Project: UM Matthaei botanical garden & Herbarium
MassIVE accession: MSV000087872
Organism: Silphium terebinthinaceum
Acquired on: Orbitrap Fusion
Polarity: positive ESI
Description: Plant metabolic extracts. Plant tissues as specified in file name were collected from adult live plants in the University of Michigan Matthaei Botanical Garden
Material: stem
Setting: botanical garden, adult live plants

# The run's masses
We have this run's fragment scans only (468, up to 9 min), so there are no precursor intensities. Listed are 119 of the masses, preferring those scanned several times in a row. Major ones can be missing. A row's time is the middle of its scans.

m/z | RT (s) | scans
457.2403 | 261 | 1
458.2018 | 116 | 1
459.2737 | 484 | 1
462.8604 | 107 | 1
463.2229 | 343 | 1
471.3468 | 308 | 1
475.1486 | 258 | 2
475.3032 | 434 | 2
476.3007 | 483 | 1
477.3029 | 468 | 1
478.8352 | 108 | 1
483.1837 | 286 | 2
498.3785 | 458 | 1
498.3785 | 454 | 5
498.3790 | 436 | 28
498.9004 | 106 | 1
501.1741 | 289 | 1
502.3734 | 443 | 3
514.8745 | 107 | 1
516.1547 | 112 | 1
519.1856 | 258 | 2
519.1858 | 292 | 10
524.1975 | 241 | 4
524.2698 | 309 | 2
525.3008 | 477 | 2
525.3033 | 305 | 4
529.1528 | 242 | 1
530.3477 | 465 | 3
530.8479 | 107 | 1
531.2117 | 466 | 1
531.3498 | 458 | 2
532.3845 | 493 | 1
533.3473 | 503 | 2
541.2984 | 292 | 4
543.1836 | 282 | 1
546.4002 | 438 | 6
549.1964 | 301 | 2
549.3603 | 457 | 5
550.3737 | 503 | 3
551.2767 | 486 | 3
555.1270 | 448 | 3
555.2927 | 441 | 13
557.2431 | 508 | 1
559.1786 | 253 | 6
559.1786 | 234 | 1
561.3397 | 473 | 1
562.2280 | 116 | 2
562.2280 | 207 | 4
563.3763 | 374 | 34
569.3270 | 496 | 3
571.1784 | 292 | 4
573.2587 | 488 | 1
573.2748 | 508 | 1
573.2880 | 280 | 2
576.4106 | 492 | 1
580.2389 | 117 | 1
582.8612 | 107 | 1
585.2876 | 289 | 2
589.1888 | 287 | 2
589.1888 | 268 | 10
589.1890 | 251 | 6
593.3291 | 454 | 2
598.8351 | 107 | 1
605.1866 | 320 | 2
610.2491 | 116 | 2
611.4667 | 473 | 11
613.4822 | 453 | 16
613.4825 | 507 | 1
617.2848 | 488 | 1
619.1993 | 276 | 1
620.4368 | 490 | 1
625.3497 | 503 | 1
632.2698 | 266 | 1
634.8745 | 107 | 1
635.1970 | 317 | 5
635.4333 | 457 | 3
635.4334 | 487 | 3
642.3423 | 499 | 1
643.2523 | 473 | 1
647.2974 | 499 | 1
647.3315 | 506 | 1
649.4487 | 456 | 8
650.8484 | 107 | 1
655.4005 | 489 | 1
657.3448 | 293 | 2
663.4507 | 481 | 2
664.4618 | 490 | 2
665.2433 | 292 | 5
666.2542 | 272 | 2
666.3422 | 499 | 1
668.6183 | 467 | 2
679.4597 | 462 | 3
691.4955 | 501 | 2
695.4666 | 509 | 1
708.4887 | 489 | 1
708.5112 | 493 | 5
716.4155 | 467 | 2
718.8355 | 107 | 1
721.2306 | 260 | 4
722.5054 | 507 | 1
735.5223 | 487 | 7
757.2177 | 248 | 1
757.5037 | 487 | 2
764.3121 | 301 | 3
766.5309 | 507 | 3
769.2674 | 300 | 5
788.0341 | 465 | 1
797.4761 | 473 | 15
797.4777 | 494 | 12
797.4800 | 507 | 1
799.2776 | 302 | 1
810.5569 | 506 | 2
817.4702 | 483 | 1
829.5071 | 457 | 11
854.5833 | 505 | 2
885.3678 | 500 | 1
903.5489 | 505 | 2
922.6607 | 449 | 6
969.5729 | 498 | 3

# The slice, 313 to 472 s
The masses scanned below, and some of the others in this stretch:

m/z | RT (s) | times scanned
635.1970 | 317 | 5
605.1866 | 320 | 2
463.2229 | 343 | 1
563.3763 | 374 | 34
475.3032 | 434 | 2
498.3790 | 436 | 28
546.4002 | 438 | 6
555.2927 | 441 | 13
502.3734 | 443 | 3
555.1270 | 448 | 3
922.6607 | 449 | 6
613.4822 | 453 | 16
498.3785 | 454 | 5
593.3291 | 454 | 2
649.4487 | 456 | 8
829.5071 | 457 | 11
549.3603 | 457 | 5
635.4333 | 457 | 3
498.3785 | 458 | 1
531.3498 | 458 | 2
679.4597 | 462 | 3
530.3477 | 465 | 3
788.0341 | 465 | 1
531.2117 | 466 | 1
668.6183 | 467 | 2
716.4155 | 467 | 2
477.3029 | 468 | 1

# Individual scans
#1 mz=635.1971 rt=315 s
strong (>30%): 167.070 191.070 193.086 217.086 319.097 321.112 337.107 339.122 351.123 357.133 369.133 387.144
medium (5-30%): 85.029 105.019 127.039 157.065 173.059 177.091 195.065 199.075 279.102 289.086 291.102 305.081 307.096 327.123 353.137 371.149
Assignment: Best ion formula, uncertain: C30H35O15+. Estimated probability 0.56.
Fragment ions:
387.144 C21H23O7+
371.149 C21H23O6+
369.133 C21H21O6+
357.133 C20H21O6+
353.137 C21H21O5+
351.123 C21H19O5+
339.122 C20H19O5+
337.107 C20H17O5+
327.123 C19H19O5+
321.112 C20H17O4+
319.097 C20H15O4+
307.096 C19H15O4+
305.081 C19H13O4+
291.102 C19H15O3+
289.086 C19H13O3+
279.102 C18H15O3+
217.086 C13H13O3+
199.075 C13H11O2+
195.065 C10H11O4+
193.086 C11H13O3+
191.070 C11H11O3+
177.091 C11H13O2+
173.059 C11H9O2+
167.070 C9H11O3+
157.065 C11H9O+
127.039 C6H7O3+
105.019 C3H5O4+
85.029 C4H5O2+
Candidates for C30H34O15 [M+H]+, with the chance of each:
COc1cc(C2Oc3c(OC)cc(C=CC=O)cc3C2COC2OC(COC(=O)CC(=O)O)C(O)C(O)C2O)cc(OC)c1O (in silico), p=13%
something else, p=87%

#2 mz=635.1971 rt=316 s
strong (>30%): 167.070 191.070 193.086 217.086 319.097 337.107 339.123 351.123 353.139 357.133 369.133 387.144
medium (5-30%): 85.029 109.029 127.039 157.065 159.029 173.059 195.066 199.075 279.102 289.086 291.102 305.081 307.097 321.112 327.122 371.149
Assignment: Best ion formula, uncertain: C30H35O15+. Estimated probability 0.56.
Fragment ions:
387.144 C21H23O7+
371.149 C21H23O6+
369.133 C21H21O6+
357.133 C20H21O6+
353.139 C21H21O5+
351.123 C21H19O5+
339.123 C20H19O5+
337.107 C20H17O5+
327.122 C19H19O5+
321.112 C20H17O4+
319.097 C20H15O4+
307.097 C19H15O4+
305.081 C19H13O4+
291.102 C19H15O3+
289.086 C19H13O3+
279.102 C18H15O3+
217.086 C13H13O3+
199.075 C13H11O2+
195.066 C10H11O4+
193.086 C11H13O3+
191.070 C11H11O3+
173.059 C11H9O2+
167.070 C9H11O3+
159.029 C6H7O5+
157.065 C11H9O+
127.039 C6H7O3+
109.029 C6H5O2+
85.029 C4H5O2+
Candidates for C30H34O15 [M+H]+, with the chance of each:
COc1cc(C2Oc3c(OC)cc(C=CC=O)cc3C2COC2OC(COC(=O)CC(=O)O)C(O)C(O)C2O)cc(OC)c1O (in silico), p=13%
something else, p=87%

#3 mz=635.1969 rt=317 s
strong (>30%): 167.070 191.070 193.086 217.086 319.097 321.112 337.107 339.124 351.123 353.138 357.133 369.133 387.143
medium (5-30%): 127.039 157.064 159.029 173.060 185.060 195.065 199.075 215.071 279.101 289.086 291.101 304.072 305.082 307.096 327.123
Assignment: Best ion formula, uncertain: C30H35O15+. Estimated probability 0.56.
Fragment ions:
387.143 C21H23O7+
369.133 C21H21O6+
357.133 C20H21O6+
353.138 C21H21O5+
351.123 C21H19O5+
339.124 C20H19O5+
337.107 C20H17O5+
327.123 C19H19O5+
321.112 C20H17O4+
319.097 C20H15O4+
307.096 C19H15O4+
305.082 C19H13O4+
291.101 C19H15O3+
289.086 C19H13O3+
279.101 C18H15O3+
217.086 C13H13O3+
215.071 C13H11O3+
199.075 C13H11O2+
195.065 C10H11O4+
193.086 C11H13O3+
191.070 C11H11O3+
185.060 C12H9O2+
173.060 C11H9O2+
167.070 C9H11O3+
159.029 C6H7O5+
157.064 C11H9O+
127.039 C6H7O3+
Candidates for C30H34O15 [M+H]+, with the chance of each:
COc1cc(C2Oc3c(OC)cc(C=CC=O)cc3C2COC2OC(COC(=O)CC(=O)O)C(O)C(O)C2O)cc(OC)c1O (in silico), p=13%
something else, p=87%

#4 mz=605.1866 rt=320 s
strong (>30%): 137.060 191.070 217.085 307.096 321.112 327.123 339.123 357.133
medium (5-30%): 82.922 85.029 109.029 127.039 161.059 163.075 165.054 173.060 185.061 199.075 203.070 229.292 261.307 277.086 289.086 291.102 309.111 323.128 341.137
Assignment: Ion C29H33O14+, likely [M+H]+ of C29H32O14; structure open. Estimated probability 0.83.
Fragment ions:
357.133 C20H21O6+
341.137 C20H21O5+
339.123 C20H19O5+
327.123 C19H19O5+
323.128 C20H19O4+
321.112 C20H17O4+
309.111 C19H17O4+
307.096 C19H15O4+
291.102 C19H15O3+
289.086 C19H13O3+
277.086 C18H13O3+
217.085 C13H13O3+
203.070 C12H11O3+
199.075 C13H11O2+
191.070 C11H11O3+
185.061 C12H9O2+
173.060 C11H9O2+
165.054 C9H9O3+
163.075 C10H11O2+
161.059 C10H9O2+
137.060 C8H9O2+
127.039 C6H7O3+
109.029 C6H5O2+
85.029 C4H5O2+

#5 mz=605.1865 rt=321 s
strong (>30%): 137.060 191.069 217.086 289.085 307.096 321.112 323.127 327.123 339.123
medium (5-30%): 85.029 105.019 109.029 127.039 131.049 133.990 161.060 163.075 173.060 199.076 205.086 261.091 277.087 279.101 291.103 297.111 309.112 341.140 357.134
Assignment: Ion C29H33O14+, likely [M+H]+ of C29H32O14; structure open. Estimated probability 0.83.
Fragment ions:
357.134 C20H21O6+
341.140 C20H21O5+
339.123 C20H19O5+
327.123 C19H19O5+
323.127 C20H19O4+
321.112 C20H17O4+
309.112 C19H17O4+
307.096 C19H15O4+
297.111 C18H17O4+
291.103 C19H15O3+
289.085 C19H13O3+
279.101 C18H15O3+
277.087 C18H13O3+
261.091 C18H13O2+
217.086 C13H13O3+
205.086 C12H13O3+
199.076 C13H11O2+
173.060 C11H9O2+
163.075 C10H11O2+
161.060 C10H9O2+
137.060 C8H9O2+
131.049 C9H7O+
127.039 C6H7O3+
109.029 C6H5O2+
105.019 C3H5O4+
85.029 C4H5O2+

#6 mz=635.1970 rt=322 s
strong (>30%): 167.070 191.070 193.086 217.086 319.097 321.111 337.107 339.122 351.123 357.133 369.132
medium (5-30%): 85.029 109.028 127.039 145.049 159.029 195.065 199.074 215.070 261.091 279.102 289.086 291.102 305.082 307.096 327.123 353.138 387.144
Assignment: Best ion formula, uncertain: C30H35O15+. Estimated probability 0.56.
Fragment ions:
387.144 C21H23O7+
369.132 C21H21O6+
357.133 C20H21O6+
353.138 C21H21O5+
351.123 C21H19O5+
339.122 C20H19O5+
337.107 C20H17O5+
327.123 C19H19O5+
321.111 C20H17O4+
319.097 C20H15O4+
307.096 C19H15O4+
305.082 C19H13O4+
291.102 C19H15O3+
289.086 C19H13O3+
279.102 C18H15O3+
261.091 C18H13O2+
217.086 C13H13O3+
215.070 C13H11O3+
195.065 C10H11O4+
193.086 C11H13O3+
191.070 C11H11O3+
167.070 C9H11O3+
159.029 C6H7O5+
145.049 C6H9O4+
127.039 C6H7O3+
109.028 C6H5O2+
85.029 C4H5O2+
Candidates for C30H34O15 [M+H]+, with the chance of each:
COc1cc(C2Oc3c(OC)cc(C=CC=O)cc3C2COC2OC(COC(=O)CC(=O)O)C(O)C(O)C2O)cc(OC)c1O (in silico), p=13%
something else, p=87%

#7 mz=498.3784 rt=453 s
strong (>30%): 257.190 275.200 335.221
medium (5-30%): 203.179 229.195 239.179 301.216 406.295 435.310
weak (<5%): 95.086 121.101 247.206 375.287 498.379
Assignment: Best ion formula, uncertain: C28H52NO6+. Another ion of the same compound would help confirm this. Some main peaks are unassigned, so the spectrum may be mixed.

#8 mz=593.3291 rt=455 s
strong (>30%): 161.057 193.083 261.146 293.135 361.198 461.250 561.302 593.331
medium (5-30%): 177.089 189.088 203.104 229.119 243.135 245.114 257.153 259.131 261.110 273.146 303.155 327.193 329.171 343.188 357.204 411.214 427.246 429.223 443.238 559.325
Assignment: Ion C30H50NaO10+, likely [M+Na]+ of C30H50O10; structure open. Another ion of the same compound would help confirm this. Estimated probability 0.77.
Fragment ions:
593.331 precursor
561.302 C29H46NaO9+ (CH4O lost)
461.250 C24H38NaO7+
429.223 C23H34NaO6+
427.246 C24H36NaO5+
361.198 C19H30NaO5+
357.204 C20H30NaO4+
343.188 C19H28NaO4+
329.171 C18H26NaO4+
327.193 C19H28NaO3+
293.135 C14H22NaO5+
273.146 C15H22NaO3+
261.146 C14H22NaO3+
261.110 C13H18NaO4+
259.131 C14H20NaO3+
245.114 C13H18NaO3+
243.135 C14H20NaO2+
229.119 C13H18NaO2+
203.104 C11H16NaO2+
193.083 C9H14NaO3+
189.088 C10H14NaO2+
177.089 C9H14NaO2+
161.057 C8H10NaO2+

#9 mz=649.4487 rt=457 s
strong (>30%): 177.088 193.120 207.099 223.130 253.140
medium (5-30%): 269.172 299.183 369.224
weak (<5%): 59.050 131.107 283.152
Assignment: Best ion formula, uncertain: C32H66NaO11+. Another ion of the same compound would help confirm this. Estimated probability 0.59.
Fragment ions:
299.183 C14H28NaO5+
269.172 C13H26NaO4+
131.107 C7H15O2+
59.050 C3H7O+

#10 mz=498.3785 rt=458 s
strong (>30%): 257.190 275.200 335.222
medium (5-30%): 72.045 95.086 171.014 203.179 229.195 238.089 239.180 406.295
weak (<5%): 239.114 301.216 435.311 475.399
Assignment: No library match. Formula: undetermined. By mass alone: 95.086 C7H11+, 72.045 C3H6NO+.

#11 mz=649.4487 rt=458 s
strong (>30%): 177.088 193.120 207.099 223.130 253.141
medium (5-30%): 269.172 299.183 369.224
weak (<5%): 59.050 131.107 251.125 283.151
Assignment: Ion C32H66NaO11+, likely [M+Na]+ of C32H66O11; structure open. Another ion of the same compound would help confirm this. Estimated probability 0.81.
Fragment ions:
299.183 C14H28NaO5+
269.172 C13H26NaO4+
131.107 C7H15O2+

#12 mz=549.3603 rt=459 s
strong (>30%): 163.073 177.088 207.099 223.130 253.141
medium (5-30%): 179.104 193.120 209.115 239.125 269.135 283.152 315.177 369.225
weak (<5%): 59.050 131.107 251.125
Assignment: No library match. Candidate ion formulas, none certain: C26H54NaO10+, score 0.10.

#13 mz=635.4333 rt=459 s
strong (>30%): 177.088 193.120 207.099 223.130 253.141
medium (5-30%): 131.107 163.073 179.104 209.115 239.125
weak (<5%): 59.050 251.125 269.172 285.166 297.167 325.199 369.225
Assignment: Best ion formula, uncertain: C40H59O6+. A better scan would help confirm this. Some main peaks are unassigned, so the spectrum may be mixed.

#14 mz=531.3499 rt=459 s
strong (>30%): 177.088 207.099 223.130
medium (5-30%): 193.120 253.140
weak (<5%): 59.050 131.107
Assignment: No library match. Formula: undetermined.

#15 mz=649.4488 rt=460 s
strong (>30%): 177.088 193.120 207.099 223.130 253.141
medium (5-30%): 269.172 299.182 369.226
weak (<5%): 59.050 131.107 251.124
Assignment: Ion C32H66NaO11+, likely [M+Na]+ of C32H66O11; structure open. Another ion of the same compound would help confirm this. Estimated probability 0.76.
Fragment ions:
299.182 C14H28NaO5+
269.172 C13H26NaO4+
131.107 C7H15O2+

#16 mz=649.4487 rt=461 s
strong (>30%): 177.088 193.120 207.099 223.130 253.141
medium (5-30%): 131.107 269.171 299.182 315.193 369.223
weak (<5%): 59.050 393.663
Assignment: Ion C32H66NaO11+, likely [M+Na]+ of C32H66O11; structure open. Another ion of the same compound would help confirm this. Estimated probability 0.79.
Fragment ions:
299.182 C14H28NaO5+
269.171 C13H26NaO4+
131.107 C7H15O2+

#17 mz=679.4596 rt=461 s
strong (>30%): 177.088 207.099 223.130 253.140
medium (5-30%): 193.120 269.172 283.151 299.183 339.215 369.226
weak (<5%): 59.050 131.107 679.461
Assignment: [M+Na]+ of C33H68O12, probably PPG (11), CC(O)COC(C)COC(C)COC(C)COC(C)COC(C)COC(C)COC(C)COC(C)COC(C)COC(C)CO. Another ion of the same compound would help confirm this. Estimated probability 0.71.
Fragment ions:
679.461 precursor
299.183 C14H28NaO5+
269.172 C13H26NaO4+
131.107 C7H15O2+

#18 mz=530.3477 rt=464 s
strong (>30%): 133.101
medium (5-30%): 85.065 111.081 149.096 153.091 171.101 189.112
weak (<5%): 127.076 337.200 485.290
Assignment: Ion C31H48NO6+, likely [M+NH4]+ of C31H44O6; structure open. Estimated probability 0.90. Class: Benzene and substituted derivatives.
Fragment ions:
485.290 C29H41O6+ (C2H7N lost)
189.112 C9H17O4+
171.101 C9H15O3+
153.091 C9H13O2+
149.096 C10H13O+
133.101 C10H13+
127.076 C7H11O2+
111.081 C7H11O+
85.065 C5H9O+

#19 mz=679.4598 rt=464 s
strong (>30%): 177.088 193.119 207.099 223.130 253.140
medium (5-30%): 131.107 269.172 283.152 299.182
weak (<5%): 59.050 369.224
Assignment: [M+Na]+ of C33H68O12, probably PPG (11), CC(O)COC(C)COC(C)COC(C)COC(C)COC(C)COC(C)COC(C)COC(C)COC(C)COC(C)CO. Another ion of the same compound would help confirm this. Estimated probability 0.74.
Fragment ions:
299.182 C14H28NaO5+
269.172 C13H26NaO4+
131.107 C7H15O2+

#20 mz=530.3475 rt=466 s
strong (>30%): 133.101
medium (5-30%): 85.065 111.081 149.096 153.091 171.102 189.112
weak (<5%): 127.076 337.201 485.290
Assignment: Ion C31H48NO6+, likely [M+NH4]+ of C31H44O6; structure open. Estimated probability 0.90. Class: Benzene and substituted derivatives.
Fragment ions:
189.112 C9H17O4+
171.102 C9H15O3+
153.091 C9H13O2+
149.096 C10H13O+
133.101 C10H13+
111.081 C7H11O+
85.065 C5H9O+

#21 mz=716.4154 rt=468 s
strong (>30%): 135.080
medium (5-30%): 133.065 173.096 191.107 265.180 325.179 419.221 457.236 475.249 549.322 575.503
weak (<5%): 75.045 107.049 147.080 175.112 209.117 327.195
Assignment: [M+NH4]+ of C43H54O8; a weak lead is CCCCOCC(O)COc1ccc(C(C)(C)c2ccc(OCC(O)COc3ccc(C(C)(C)c4ccc(OCC5CO5)cc4)cc3)cc2)cc1 or something close to it. Estimated probability 0.51. Class: Benzene and substituted derivatives.
Fragment ions:
549.322 C34H45O6+
475.249 C30H35O5+
457.236 C30H33O4+
419.221 C27H31O4+
327.195 C21H27O3+
325.179 C21H25O3+
265.180 C16H25O3+
191.107 C12H15O2+
173.096 C12H13O+
135.080 C9H11O+
133.065 C9H9O+
Candidates for C43H54O8 [M+NH4]+, with the chance of each:
CCCCOCC(O)COc1ccc(C(C)(C)c2ccc(OCC(O)COc3ccc(C(C)(C)c4ccc(OCC5CO5)cc4)cc3)cc2)cc1, p=37%
CC(C)COCC(O)COc1ccc(C(C)(C)c2ccc(OCC(O)COc3ccc(C(C)(C)c4ccc(OCC5CO5)cc4)cc3)cc2)cc1, p=15%
something else, p=48%

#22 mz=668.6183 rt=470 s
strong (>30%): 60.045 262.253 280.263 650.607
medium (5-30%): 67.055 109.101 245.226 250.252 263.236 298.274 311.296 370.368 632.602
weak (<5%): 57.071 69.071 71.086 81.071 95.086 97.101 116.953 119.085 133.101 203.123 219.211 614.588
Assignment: Ion C41H82NO5+, likely [M+H]+ of C41H81NO5; structure open. Estimated probability 0.96.
Fragment ions:
650.607 C41H80NO4+ (H2O lost)
614.588 C41H76NO2+ (3 H2O lost)
370.368 C23H48NO2+
311.296 C20H39O2+
298.274 C18H36NO2+
280.263 C18H34NO+
263.236 C18H31O+
262.253 C18H32N+
250.252 C17H32N+
245.226 C18H29+
219.211 C16H27+
133.101 C10H13+
119.085 C9H11+
109.101 C8H13+
97.101 C7H13+
95.086 C7H11+
81.071 C6H9+
67.055 C5H7+
60.045 C2H6NO+
57.071 C4H9+

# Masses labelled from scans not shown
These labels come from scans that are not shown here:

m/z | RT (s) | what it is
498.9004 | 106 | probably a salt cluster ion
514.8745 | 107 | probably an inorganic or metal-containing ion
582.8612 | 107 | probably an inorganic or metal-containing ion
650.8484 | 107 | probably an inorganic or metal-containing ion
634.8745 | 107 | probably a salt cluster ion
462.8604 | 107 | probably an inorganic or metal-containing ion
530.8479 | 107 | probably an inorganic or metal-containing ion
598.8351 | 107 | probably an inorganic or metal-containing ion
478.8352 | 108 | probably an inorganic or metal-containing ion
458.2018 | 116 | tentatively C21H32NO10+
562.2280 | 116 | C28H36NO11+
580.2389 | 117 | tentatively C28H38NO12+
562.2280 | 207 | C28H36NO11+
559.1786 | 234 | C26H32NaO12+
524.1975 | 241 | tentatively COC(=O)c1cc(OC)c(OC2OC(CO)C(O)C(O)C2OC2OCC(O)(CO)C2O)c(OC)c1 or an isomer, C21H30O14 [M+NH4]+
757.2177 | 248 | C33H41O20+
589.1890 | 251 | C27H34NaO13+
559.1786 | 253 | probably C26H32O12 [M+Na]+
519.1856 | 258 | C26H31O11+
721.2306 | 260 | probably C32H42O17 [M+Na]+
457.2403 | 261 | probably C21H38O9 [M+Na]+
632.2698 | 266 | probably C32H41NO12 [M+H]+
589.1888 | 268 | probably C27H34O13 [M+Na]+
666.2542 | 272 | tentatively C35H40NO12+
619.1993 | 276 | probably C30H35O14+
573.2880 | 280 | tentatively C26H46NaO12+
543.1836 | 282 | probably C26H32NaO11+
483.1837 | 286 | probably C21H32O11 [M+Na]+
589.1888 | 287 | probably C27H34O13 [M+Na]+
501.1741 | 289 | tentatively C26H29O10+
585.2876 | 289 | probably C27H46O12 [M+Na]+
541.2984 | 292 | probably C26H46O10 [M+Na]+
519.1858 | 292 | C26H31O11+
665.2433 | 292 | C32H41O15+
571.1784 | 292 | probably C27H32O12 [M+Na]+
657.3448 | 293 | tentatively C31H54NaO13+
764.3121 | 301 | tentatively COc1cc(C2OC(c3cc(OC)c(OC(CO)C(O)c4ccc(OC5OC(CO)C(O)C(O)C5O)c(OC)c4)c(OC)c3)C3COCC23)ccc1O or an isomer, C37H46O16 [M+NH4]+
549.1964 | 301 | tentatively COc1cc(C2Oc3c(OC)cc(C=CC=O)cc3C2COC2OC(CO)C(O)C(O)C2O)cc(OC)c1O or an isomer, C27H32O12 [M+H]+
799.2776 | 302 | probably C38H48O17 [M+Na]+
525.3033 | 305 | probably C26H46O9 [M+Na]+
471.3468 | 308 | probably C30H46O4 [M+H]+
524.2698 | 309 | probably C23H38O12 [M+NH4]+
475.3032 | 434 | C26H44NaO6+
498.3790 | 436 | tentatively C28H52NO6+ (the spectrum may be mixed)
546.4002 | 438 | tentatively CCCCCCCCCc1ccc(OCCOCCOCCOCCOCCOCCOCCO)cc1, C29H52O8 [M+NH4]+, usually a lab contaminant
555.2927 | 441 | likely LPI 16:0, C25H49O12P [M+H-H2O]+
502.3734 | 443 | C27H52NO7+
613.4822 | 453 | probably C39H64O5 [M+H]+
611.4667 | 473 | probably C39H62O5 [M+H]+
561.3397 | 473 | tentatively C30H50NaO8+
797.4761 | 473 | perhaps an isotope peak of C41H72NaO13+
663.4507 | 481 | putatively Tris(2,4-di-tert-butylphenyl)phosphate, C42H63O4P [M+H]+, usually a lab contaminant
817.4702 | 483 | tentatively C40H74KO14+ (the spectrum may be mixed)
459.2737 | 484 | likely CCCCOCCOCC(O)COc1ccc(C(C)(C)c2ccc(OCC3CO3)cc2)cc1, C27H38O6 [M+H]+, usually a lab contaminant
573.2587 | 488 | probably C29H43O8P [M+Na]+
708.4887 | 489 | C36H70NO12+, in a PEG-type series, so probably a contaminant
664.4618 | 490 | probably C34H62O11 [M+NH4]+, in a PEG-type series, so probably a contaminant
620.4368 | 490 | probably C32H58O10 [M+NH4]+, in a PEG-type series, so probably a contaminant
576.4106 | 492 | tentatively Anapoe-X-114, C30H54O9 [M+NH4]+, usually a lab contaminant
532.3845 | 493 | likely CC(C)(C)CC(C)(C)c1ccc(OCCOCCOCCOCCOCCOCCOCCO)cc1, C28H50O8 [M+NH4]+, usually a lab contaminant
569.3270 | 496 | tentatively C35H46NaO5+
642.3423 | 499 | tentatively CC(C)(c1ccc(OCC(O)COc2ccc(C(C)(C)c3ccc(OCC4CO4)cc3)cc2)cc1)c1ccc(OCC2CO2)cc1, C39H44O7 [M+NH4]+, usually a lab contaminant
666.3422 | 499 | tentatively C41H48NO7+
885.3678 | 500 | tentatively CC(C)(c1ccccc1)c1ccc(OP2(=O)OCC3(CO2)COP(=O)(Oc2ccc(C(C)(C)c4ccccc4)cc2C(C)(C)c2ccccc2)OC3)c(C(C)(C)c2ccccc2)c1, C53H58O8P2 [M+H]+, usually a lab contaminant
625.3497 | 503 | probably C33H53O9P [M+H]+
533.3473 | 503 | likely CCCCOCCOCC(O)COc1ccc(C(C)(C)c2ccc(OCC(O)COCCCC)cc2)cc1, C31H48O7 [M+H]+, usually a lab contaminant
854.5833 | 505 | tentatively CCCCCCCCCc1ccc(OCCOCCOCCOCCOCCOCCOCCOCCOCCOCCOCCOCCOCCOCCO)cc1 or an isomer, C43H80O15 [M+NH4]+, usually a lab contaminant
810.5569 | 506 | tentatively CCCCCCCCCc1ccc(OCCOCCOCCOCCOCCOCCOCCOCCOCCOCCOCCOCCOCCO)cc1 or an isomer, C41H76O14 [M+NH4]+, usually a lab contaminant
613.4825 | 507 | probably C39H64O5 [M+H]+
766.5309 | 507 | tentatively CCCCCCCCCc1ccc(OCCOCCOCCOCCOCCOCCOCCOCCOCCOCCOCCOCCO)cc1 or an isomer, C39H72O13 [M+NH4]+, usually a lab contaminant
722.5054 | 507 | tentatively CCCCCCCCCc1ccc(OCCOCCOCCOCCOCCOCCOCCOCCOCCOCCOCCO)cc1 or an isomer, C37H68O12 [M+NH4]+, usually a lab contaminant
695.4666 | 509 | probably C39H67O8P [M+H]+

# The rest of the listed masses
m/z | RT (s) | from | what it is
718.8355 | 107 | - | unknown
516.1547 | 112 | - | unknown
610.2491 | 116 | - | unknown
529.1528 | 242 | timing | probably [M+Na]+ of the molecule that gives 524.1975 (C21H30O14)
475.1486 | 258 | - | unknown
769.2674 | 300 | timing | probably [M+Na]+ of the molecule that gives 764.3121 (C37H46O16)
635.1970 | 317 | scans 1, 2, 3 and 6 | tentatively C30H35O15+
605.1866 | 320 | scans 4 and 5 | probably C29H32O14 [M+H]+
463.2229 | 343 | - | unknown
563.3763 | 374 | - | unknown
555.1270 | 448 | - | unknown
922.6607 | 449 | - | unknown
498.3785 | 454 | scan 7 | tentatively C28H52NO6+ (the spectrum may be mixed)
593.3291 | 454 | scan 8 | probably C30H50O10 [M+Na]+
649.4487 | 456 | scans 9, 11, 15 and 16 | probably C32H66O11 [M+Na]+
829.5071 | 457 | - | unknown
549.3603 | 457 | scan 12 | unknown
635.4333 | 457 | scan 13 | tentatively C40H59O6+ (the spectrum may be mixed)
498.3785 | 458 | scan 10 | unknown
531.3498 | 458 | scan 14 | unknown
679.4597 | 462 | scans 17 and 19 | likely PPG (11), C33H68O12 [M+Na]+, usually a lab contaminant
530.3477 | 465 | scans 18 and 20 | probably C31H44O6 [M+NH4]+
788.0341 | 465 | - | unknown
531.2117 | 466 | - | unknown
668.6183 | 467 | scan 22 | probably C41H81NO5 [M+H]+
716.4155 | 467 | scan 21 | tentatively CCCCOCC(O)COc1ccc(C(C)(C)c2ccc(OCC(O)COc3ccc(C(C)(C)c4ccc(OCC5CO5)cc4)cc3)cc2)cc1 or an isomer, C43H54O8 [M+NH4]+
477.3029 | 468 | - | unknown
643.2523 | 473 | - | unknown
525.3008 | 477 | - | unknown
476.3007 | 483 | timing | probably [M+NH4]+ of the molecule that gives 459.2737 (C27H38O6), usually a lab contaminant
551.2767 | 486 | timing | probably [M+H]+ of the molecule that gives 573.2587 (C29H43O8P)
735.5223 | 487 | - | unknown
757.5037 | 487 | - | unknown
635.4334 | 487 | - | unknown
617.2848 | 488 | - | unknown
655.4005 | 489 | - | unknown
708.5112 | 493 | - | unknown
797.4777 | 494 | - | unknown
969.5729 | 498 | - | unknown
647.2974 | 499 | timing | probably [M+Na]+ of the molecule that gives 642.3423 (C39H44O7), usually a lab contaminant
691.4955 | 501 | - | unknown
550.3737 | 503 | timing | probably [M+NH4]+ of the molecule that gives 533.3473 (C31H48O7), usually a lab contaminant
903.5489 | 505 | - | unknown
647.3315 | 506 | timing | probably [M+Na]+ of the molecule that gives 625.3497 (C33H53O9P)
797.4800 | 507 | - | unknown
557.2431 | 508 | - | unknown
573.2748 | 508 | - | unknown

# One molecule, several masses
- At 241 s, 2 masses probably come from one molecule, tentatively COC(=O)c1cc(OC)c(OC2OC(CO)C(O)C(O)C2OC2OCC(O)(CO)C2O)c(OC)c1 or an isomer (C21H30O14): 524.1975 [M+NH4]+ and 529.1528 [M+Na]+.
- At 301 s, 2 masses probably come from one molecule, tentatively COc1cc(C2OC(c3cc(OC)c(OC(CO)C(O)c4ccc(OC5OC(CO)C(O)C(O)C5O)c(OC)c4)c(OC)c3)C3COCC23)ccc1O or an isomer (C37H46O16): 764.3121 [M+NH4]+ and 769.2674 [M+Na]+.
- At 484 s, 2 masses probably come from one molecule, likely CCCCOCCOCC(O)COc1ccc(C(C)(C)c2ccc(OCC3CO3)cc2)cc1 (C27H38O6), usually a lab contaminant: 459.2737 [M+H]+ and 476.3007 [M+NH4]+.
- At 488 s, 2 masses probably come from one molecule, C29H43O8P: 573.2587 [M+Na]+ and 551.2767 [M+H]+.
- At 499 s, 2 masses probably come from one molecule, tentatively CC(C)(c1ccc(OCC(O)COc2ccc(C(C)(C)c3ccc(OCC4CO4)cc3)cc2)cc1)c1ccc(OCC2CO2)cc1 (C39H44O7), usually a lab contaminant: 642.3423 [M+NH4]+ and 647.2974 [M+Na]+.
- At 503 s, 2 masses probably come from one molecule, C33H53O9P: 625.3497 [M+H]+ and 647.3315 [M+Na]+.
- At 503 s, 2 masses probably come from one molecule, likely CCCCOCCOCC(O)COc1ccc(C(C)(C)c2ccc(OCC(O)COCCCC)cc2)cc1 (C31H48O7), usually a lab contaminant: 533.3473 [M+H]+ and 550.3737 [M+NH4]+.